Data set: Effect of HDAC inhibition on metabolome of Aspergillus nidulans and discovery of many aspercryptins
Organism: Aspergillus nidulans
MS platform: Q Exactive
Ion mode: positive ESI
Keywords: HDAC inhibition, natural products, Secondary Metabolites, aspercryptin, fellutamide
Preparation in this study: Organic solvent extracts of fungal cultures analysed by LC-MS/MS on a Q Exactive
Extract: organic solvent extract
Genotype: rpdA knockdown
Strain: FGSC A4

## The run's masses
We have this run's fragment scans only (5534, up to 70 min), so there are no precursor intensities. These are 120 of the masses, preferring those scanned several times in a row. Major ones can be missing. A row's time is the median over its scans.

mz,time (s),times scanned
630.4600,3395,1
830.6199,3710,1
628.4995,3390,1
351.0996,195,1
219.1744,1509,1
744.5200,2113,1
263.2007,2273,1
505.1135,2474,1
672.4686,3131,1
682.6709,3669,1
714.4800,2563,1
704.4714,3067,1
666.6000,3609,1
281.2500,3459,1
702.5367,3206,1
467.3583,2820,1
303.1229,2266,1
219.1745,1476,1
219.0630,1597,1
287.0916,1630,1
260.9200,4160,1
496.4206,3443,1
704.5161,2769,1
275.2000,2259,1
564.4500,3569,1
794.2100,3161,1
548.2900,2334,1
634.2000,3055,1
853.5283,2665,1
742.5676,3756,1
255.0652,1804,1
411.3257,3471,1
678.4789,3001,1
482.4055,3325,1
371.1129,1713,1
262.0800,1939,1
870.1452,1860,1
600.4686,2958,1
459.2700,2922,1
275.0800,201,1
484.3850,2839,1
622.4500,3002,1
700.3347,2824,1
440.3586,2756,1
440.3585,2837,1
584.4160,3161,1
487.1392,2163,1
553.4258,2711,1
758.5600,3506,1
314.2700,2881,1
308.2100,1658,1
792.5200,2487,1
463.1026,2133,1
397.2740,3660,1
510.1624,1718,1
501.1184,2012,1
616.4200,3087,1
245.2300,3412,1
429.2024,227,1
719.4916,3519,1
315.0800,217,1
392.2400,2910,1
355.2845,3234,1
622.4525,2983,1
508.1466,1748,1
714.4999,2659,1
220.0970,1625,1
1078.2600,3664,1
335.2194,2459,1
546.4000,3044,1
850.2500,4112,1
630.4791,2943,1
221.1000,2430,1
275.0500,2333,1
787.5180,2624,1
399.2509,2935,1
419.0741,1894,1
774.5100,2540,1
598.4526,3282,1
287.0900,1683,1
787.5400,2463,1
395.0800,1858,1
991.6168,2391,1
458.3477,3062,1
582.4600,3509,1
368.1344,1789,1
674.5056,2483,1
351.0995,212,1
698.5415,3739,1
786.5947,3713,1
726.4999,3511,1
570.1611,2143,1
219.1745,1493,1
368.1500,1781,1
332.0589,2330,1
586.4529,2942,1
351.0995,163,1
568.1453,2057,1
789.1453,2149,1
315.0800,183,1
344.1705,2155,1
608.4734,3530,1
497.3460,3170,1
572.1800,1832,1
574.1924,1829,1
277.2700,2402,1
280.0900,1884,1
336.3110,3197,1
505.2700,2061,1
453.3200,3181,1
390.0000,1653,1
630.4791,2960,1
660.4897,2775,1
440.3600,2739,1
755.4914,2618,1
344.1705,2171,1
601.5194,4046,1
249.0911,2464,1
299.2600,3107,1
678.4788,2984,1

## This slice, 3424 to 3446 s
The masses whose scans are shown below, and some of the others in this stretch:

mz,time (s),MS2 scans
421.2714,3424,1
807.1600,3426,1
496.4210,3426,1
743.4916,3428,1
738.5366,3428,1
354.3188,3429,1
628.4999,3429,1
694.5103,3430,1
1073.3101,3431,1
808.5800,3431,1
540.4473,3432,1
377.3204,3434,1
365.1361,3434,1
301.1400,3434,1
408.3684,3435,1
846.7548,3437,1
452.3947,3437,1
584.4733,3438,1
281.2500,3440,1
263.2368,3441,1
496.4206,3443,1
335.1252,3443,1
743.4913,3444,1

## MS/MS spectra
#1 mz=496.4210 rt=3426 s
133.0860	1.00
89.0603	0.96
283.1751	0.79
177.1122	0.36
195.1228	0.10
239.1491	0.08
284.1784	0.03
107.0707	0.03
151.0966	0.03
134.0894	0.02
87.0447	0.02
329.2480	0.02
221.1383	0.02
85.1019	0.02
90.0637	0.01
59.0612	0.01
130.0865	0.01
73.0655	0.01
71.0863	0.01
C26H58NO7+; most likely C26H54O7 as [M+NH4]+. No structure assigned. Likely class: Organooxygen compounds.
Assigned peaks: 283.1751 = C12H27O7+; 239.1491 = C10H23O6+; 195.1228 = C8H19O5+

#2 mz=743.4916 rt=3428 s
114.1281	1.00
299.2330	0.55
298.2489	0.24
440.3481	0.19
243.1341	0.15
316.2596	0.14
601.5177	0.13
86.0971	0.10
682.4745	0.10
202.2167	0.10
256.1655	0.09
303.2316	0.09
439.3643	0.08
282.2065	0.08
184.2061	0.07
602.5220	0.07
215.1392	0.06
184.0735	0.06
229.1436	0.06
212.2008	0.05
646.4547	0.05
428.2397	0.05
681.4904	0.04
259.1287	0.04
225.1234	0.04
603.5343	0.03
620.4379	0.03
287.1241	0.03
By mass alone: 114.1281 C7H16N+, 86.0971 C5H12N+.

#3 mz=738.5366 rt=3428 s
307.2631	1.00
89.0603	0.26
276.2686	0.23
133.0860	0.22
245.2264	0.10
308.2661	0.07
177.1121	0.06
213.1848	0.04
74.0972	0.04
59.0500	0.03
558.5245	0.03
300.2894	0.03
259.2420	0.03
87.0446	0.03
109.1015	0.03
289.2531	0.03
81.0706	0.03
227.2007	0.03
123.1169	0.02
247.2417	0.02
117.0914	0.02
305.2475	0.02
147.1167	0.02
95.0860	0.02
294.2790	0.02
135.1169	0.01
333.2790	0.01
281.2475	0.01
Tentative composition C38H76NO12+.
Assigned peaks: 307.2631 = C20H35O2+; 276.2686 = C19H34N+; 245.2264 = C18H29+; 177.1121 = C8H17O4+; 133.0860 = C6H13O3+; 89.0603 = C4H9O2+

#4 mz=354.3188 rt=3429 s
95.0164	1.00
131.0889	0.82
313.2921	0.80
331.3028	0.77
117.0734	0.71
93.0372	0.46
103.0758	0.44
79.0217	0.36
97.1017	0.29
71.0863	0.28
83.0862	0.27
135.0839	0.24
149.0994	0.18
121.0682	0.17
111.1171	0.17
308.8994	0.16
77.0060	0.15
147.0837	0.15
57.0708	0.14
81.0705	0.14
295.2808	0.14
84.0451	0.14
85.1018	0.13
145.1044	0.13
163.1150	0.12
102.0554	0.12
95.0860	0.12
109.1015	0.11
By mass alone: 111.1171 C8H15+, 109.1015 C8H13+, 103.0758 C5H11O2+, 102.0554 C4H8NO2+, 97.1017 C7H13+, 95.0860 C7H11+, 85.1018 C6H13+, 84.0451 C4H6NO+, 83.0862 C6H11+, 81.0705 C6H9+, 71.0863 C5H11+, 57.0708 C4H9+.

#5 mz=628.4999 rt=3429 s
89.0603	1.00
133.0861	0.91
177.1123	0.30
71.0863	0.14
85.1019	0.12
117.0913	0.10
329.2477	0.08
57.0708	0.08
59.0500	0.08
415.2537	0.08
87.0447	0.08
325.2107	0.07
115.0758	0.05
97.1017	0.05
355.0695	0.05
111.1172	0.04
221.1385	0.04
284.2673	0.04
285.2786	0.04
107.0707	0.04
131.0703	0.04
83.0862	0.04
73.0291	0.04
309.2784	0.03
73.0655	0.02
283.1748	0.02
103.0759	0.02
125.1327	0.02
C32H70NO10+; most likely C32H66O10 as [M+NH4]+. No structure assigned. Likely class: Organooxygen compounds.
Assigned peaks: 415.2537 = C18H39O10+; 329.2477 = C22H33O2+; 221.1385 = C10H21O5+; 177.1123 = C8H17O4+; 133.0861 = C6H13O3+; 117.0913 = C6H13O2+; 115.0758 = C6H11O2+; 111.1172 = C8H15+; 97.1017 = C7H13+; 89.0603 = C4H9O2+; 87.0447 = C4H7O2+; 85.1019 = C6H13+; 71.0863 = C5H11+; 59.0500 = C3H7O+; 57.0708 = C4H9+

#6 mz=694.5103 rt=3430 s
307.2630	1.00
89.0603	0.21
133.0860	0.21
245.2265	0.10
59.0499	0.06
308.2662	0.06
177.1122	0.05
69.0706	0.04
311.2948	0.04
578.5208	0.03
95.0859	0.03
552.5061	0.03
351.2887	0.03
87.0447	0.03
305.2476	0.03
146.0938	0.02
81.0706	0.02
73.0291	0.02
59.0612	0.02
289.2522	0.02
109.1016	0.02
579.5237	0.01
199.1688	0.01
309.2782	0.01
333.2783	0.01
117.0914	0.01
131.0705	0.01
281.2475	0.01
C36H72NO11+; most likely C36H68O11 as [M+NH4]+. No structure assigned. Likely class: Fatty Acyls.
Possible structures for C36H68O11 [M+NH4]+ (probability): CCCCCC=CCC=CCCCCCCCC(=O)OCCOCCOCCOCCOCCOCCOCCOCCOCCO (in silico) 20%; none of these 80%
Assigned peaks: 307.2630 = C20H35O2+; 245.2265 = C18H29+; 177.1122 = C8H17O4+; 133.0860 = C6H13O3+; 89.0603 = C4H9O2+; 69.0706 = C5H9+; 59.0499 = C3H7O+

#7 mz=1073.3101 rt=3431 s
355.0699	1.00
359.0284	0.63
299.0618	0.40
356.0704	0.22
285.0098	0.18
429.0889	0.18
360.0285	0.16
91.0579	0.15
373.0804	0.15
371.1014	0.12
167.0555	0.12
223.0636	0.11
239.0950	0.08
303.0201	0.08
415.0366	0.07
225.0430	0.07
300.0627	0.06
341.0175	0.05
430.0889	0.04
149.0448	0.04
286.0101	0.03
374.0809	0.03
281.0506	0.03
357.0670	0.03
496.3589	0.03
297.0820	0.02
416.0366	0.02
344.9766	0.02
Likely siloxane background ion.

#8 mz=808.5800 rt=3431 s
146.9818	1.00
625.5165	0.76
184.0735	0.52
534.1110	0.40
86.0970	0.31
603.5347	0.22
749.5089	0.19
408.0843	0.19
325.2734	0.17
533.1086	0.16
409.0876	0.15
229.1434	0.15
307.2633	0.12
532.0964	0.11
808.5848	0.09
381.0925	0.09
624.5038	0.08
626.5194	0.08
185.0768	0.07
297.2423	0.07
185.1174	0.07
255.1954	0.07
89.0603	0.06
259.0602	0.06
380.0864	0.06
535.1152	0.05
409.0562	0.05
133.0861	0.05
Precursor loses C3H9N to 749.5089. By mass alone: 89.0603 C4H9O2+, 86.0970 C5H12N+. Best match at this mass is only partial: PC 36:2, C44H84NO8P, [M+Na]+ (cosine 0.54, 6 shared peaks).

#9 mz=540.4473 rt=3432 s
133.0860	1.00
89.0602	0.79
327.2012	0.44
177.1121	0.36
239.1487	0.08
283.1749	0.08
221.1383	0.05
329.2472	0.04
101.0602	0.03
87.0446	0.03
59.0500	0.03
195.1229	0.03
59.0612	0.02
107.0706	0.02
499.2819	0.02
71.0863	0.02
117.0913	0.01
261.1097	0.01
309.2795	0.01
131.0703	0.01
Tentatively CCCCCCCCCCCCCCOCCOCCOCCOCCOCCOCCOCCO or a related isomer (C28H58O8, [M+NH4]+). Likely class: Organooxygen compounds.
Assigned peaks: 327.2012 = C14H31O8+; 283.1749 = C12H27O7+; 239.1487 = C10H23O6+

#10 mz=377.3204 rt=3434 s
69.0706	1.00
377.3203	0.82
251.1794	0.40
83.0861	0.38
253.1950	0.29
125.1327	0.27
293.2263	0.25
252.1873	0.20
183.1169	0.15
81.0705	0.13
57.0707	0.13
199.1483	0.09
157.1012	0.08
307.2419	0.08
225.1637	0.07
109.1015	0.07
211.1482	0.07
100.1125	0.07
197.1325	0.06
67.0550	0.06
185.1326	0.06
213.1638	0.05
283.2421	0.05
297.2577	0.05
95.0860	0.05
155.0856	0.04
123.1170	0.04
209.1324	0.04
Composition C28H41+; not identified further.
Assigned peaks: 377.3203 = precursor; 307.2419 = C23H31+ (loss of C5H10); 297.2577 = C22H33+ (loss of C6H8); 293.2263 = C22H29+ (loss of C6H12); 283.2421 = C21H31+ (loss of C7H10); 253.1950 = C19H25+ (loss of C9H16); 252.1873 = C19H24+•; 251.1794 = C19H23+ (loss of C9H18); 225.1637 = C17H21+ (loss of C11H20); 213.1638 = C16H21+ (loss of C12H20); 211.1482 = C16H19+ (loss of C12H22); 199.1483 = C15H19+ (loss of C13H22); 197.1325 = C15H17+ (loss of C13H24); 185.1326 = C14H17+ (loss of C14H24); 183.1169 = C14H15+ (loss of C14H26); 157.1012 = C12H13+; 155.0856 = C12H11+; 125.1327 = C9H17+; 109.1015 = C8H13+; 95.0860 = C7H11+; 83.0861 = C6H11+; 81.0705 = C6H9+; 69.0706 = C5H9+; 67.0550 = C5H7+; 57.0707 = C4H9+

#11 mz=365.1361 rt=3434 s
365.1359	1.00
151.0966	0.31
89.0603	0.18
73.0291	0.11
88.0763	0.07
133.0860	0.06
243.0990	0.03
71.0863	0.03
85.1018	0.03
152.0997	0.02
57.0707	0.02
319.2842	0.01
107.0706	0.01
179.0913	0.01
Tentatively Di(propylene glycol) dibenzoate, CC(COCC(C)OC(=O)c1ccccc1)OC(=O)c1ccccc1 (C20H22O5, [M+Na]+). Likely class: Benzene and substituted derivatives. This ion alone may not settle the call.
Assigned peaks: 365.1359 = precursor; 243.0990 = C13H16NaO3+ (loss of C7H6O2); 151.0966 = C6H15O4+; 107.0706 = C4H11O3+; 85.1018 = C6H13+; 73.0291 = C3H5O2+; 71.0863 = C5H11+; 57.0707 = C4H9+

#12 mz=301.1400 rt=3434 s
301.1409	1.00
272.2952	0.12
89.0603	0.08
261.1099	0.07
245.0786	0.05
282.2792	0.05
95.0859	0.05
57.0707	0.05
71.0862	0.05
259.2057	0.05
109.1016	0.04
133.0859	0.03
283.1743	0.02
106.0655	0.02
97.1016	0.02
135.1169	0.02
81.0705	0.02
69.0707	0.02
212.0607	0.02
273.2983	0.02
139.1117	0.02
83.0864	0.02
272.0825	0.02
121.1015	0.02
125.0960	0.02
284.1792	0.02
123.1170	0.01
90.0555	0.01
Tentative composition C13H21N2O6+. The call may need more than this one scan.
Assigned peaks: 301.1409 = precursor; 261.1099 = C10H17N2O6+ (loss of C3H4); 245.0786 = C9H13N2O6+ (loss of C4H8); 139.1117 = C9H15O+ (loss of C4H6N2O5); 135.1169 = C10H15+ (loss of C3H6N2O6); 133.0859 = C6H13O3+ (loss of C7H8N2O3); 125.0960 = C8H13O+ (loss of C5H8N2O5); 123.1170 = C9H15+ (loss of C4H6N2O6); 121.1015 = C9H13+ (loss of C4H8N2O6); 109.1016 = C8H13+ (loss of C5H8N2O6); 106.0655 = C7H8N+ (loss of C6H13NO6); 97.1016 = C7H13+; 95.0859 = C7H11+; 90.0555 = C3H8NO2+; 89.0603 = C4H9O2+; 83.0864 = C6H11+; 81.0705 = C6H9+; 71.0862 = C5H11+; 69.0707 = C5H9+; 57.0707 = C4H9+

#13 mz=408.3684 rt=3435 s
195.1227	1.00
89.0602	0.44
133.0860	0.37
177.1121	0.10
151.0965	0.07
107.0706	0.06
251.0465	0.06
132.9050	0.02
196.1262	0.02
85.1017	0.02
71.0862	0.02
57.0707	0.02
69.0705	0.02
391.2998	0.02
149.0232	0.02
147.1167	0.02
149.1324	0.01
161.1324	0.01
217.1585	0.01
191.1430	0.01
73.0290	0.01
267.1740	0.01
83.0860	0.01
Tentatively 2-[2-[2-(2-tetradecoxyethoxy)ethoxy]ethoxy]ethanol, CCCCCCCCCCCCCCOCCOCCOCCOCCO or a related isomer (C22H46O5, [M+NH4]+). Likely class: Organooxygen compounds.
Assigned peaks: 195.1227 = C8H19O5+; 151.0965 = C6H15O4+; 107.0706 = C4H11O3+

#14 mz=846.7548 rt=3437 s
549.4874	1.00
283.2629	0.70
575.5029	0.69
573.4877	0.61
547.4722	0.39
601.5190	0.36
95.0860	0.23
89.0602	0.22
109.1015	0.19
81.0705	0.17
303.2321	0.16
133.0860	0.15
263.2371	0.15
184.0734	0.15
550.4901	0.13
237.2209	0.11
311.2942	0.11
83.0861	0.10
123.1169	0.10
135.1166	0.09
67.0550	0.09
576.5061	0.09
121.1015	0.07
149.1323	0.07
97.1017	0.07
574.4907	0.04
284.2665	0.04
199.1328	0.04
triacylglycerol; TG 50:3; C53H96O6; [M+NH4]+.
Assigned peaks: 601.5190 = C39H69O4+; 575.5029 = C37H67O4+; 573.4877 = C37H65O4+; 549.4874 = C35H65O4+; 547.4722 = C35H63O4+; 311.2942 = C20H39O2+; 303.2321 = C20H31O2+; 283.2629 = C18H35O2+; 263.2371 = C18H31O+; 237.2209 = C16H29O+; 199.1328 = C11H19O3+; 149.1323 = C11H17+; 135.1166 = C10H15+; 123.1169 = C9H15+; 121.1015 = C9H13+; 109.1015 = C8H13+; 97.1017 = C7H13+; 95.0860 = C7H11+; 83.0861 = C6H11+; 81.0705 = C6H9+; 67.0550 = C5H7+

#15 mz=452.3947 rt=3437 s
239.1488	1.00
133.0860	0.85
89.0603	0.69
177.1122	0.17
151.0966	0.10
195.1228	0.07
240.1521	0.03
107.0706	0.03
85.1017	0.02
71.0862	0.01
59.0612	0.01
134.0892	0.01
Likely CCCCCCCCCCCCCCOCCOCCOCCOCCOCCO or a close isomer (C24H50O6, [M+NH4]+). Likely class: Organooxygen compounds.
Assigned peaks: 239.1488 = C10H23O6+; 195.1228 = C8H19O5+; 151.0966 = C6H15O4+

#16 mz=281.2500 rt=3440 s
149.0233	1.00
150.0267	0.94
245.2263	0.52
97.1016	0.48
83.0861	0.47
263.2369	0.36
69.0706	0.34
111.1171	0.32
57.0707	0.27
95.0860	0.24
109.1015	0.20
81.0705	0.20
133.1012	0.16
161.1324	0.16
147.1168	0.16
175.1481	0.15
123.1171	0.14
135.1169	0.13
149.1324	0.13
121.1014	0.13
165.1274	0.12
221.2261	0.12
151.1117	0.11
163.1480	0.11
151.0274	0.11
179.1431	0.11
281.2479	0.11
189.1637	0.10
By mass alone: 83.0861 C6H11+, 81.0705 C6H9+, 69.0706 C5H9+, 57.0707 C4H9+.

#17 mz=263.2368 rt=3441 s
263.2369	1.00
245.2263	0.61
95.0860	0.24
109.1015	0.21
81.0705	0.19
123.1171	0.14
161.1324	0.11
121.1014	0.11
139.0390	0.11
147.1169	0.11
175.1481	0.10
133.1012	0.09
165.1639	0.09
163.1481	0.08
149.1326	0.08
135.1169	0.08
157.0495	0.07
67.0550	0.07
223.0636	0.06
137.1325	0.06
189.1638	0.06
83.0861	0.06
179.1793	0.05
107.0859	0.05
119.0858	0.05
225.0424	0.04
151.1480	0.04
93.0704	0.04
Composition C18H31O+; not identified further. May be an in-source fragment.
Assigned peaks: 263.2369 = precursor; 245.2263 = C18H29+ (loss of H2O); 189.1638 = C14H21+ (loss of C4H10O); 179.1793 = C13H23+ (loss of C5H8O); 175.1481 = C13H19+ (loss of C5H12O); 165.1639 = C12H21+ (loss of C6H10O); 163.1481 = C12H19+ (loss of C6H12O); 161.1324 = C12H17+ (loss of C6H14O); 151.1480 = C11H19+ (loss of C7H12O); 149.1326 = C11H17+ (loss of C7H14O); 147.1169 = C11H15+ (loss of C7H16O); 137.1325 = C10H17+ (loss of C8H14O); 135.1169 = C10H15+ (loss of C8H16O); 133.1012 = C10H13+ (loss of C8H18O); 123.1171 = C9H15+ (loss of C9H16O); 121.1014 = C9H13+ (loss of C9H18O); 119.0858 = C9H11+ (loss of C9H20O); 109.1015 = C8H13+ (loss of C10H18O); 107.0859 = C8H11+ (loss of C10H20O); 95.0860 = C7H11+ (loss of C11H20O); 93.0704 = C7H9+ (loss of C11H22O); 83.0861 = C6H11+ (loss of C12H20O); 81.0705 = C6H9+ (loss of C12H22O); 67.0550 = C5H7+ (loss of C13H24O)

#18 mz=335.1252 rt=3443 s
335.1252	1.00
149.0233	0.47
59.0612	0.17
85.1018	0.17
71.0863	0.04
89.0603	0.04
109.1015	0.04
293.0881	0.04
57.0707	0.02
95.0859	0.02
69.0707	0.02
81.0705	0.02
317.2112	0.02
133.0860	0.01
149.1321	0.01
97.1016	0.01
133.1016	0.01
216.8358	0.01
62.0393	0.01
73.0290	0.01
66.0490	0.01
By mass alone: 109.1015 C8H13+, 89.0603 C4H9O2+, 85.1018 C6H13+, 71.0863 C5H11+, 59.0612 C2H7N2+, 57.0707 C4H9+. Candidate ion formulas, none certain: C16H19N2O6+, score 0.09.

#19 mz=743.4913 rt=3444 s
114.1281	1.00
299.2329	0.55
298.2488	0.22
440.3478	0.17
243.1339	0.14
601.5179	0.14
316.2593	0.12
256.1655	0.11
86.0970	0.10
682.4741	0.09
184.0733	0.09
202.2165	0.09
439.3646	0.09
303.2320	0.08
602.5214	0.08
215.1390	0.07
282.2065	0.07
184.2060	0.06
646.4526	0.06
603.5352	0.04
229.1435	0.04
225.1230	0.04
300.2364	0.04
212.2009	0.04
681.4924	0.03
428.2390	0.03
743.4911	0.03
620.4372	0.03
Tentative composition C38H72NaO12+. This ion alone may not settle the call.

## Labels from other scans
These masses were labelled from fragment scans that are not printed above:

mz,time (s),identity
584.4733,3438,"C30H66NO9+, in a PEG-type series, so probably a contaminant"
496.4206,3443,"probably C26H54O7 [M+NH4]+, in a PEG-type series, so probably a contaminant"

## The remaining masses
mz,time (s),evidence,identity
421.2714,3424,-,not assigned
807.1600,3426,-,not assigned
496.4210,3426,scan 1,"probably C26H54O7 [M+NH4]+, in a PEG-type series, so probably a contaminant"
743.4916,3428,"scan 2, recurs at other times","not assigned (perhaps background, or a peak's tail)"
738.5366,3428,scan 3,tentatively C38H76NO12+
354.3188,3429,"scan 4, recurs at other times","not assigned (perhaps background, or a peak's tail)"
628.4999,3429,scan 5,"probably C32H66O10 [M+NH4]+, in a PEG-type series, so probably a contaminant"
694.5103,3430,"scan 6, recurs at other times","probably C36H68O11 [M+NH4]+ (perhaps background, or a peak's tail)"
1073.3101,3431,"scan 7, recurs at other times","probably a siloxane background ion (perhaps background, or a peak's tail)"
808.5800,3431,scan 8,not assigned
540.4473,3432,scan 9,"tentatively CCCCCCCCCCCCCCOCCOCCOCCOCCOCCOCCOCCO or an isomer, C28H58O8 [M+NH4]+, usually a lab contaminant"
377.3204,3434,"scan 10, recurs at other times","C28H41+ (perhaps background, or a peak's tail)"
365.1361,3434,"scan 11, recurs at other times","tentatively Di(propylene glycol) dibenzoate, C20H22O5 [M+Na]+, usually a lab contaminant (perhaps background, or a peak's tail)"
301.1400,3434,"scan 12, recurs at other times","tentatively C13H21N2O6+ (perhaps background, or a peak's tail)"
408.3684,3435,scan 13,"tentatively 2-[2-[2-(2-tetradecoxyethoxy)ethoxy]ethoxy]ethanol or an isomer, C22H46O5 [M+NH4]+, usually a lab contaminant"
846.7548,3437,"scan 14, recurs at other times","TG 50:3, C53H96O6 [M+NH4]+ (perhaps background, or a peak's tail)"
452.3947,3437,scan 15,"likely CCCCCCCCCCCCCCOCCOCCOCCOCCOCCO or an isomer, C24H50O6 [M+NH4]+, usually a lab contaminant"
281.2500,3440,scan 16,not assigned
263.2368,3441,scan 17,C18H31O+
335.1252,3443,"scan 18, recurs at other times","not assigned (perhaps background, or a peak's tail)"
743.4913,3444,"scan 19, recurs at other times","tentatively C38H72NaO12+ (perhaps background, or a peak's tail)"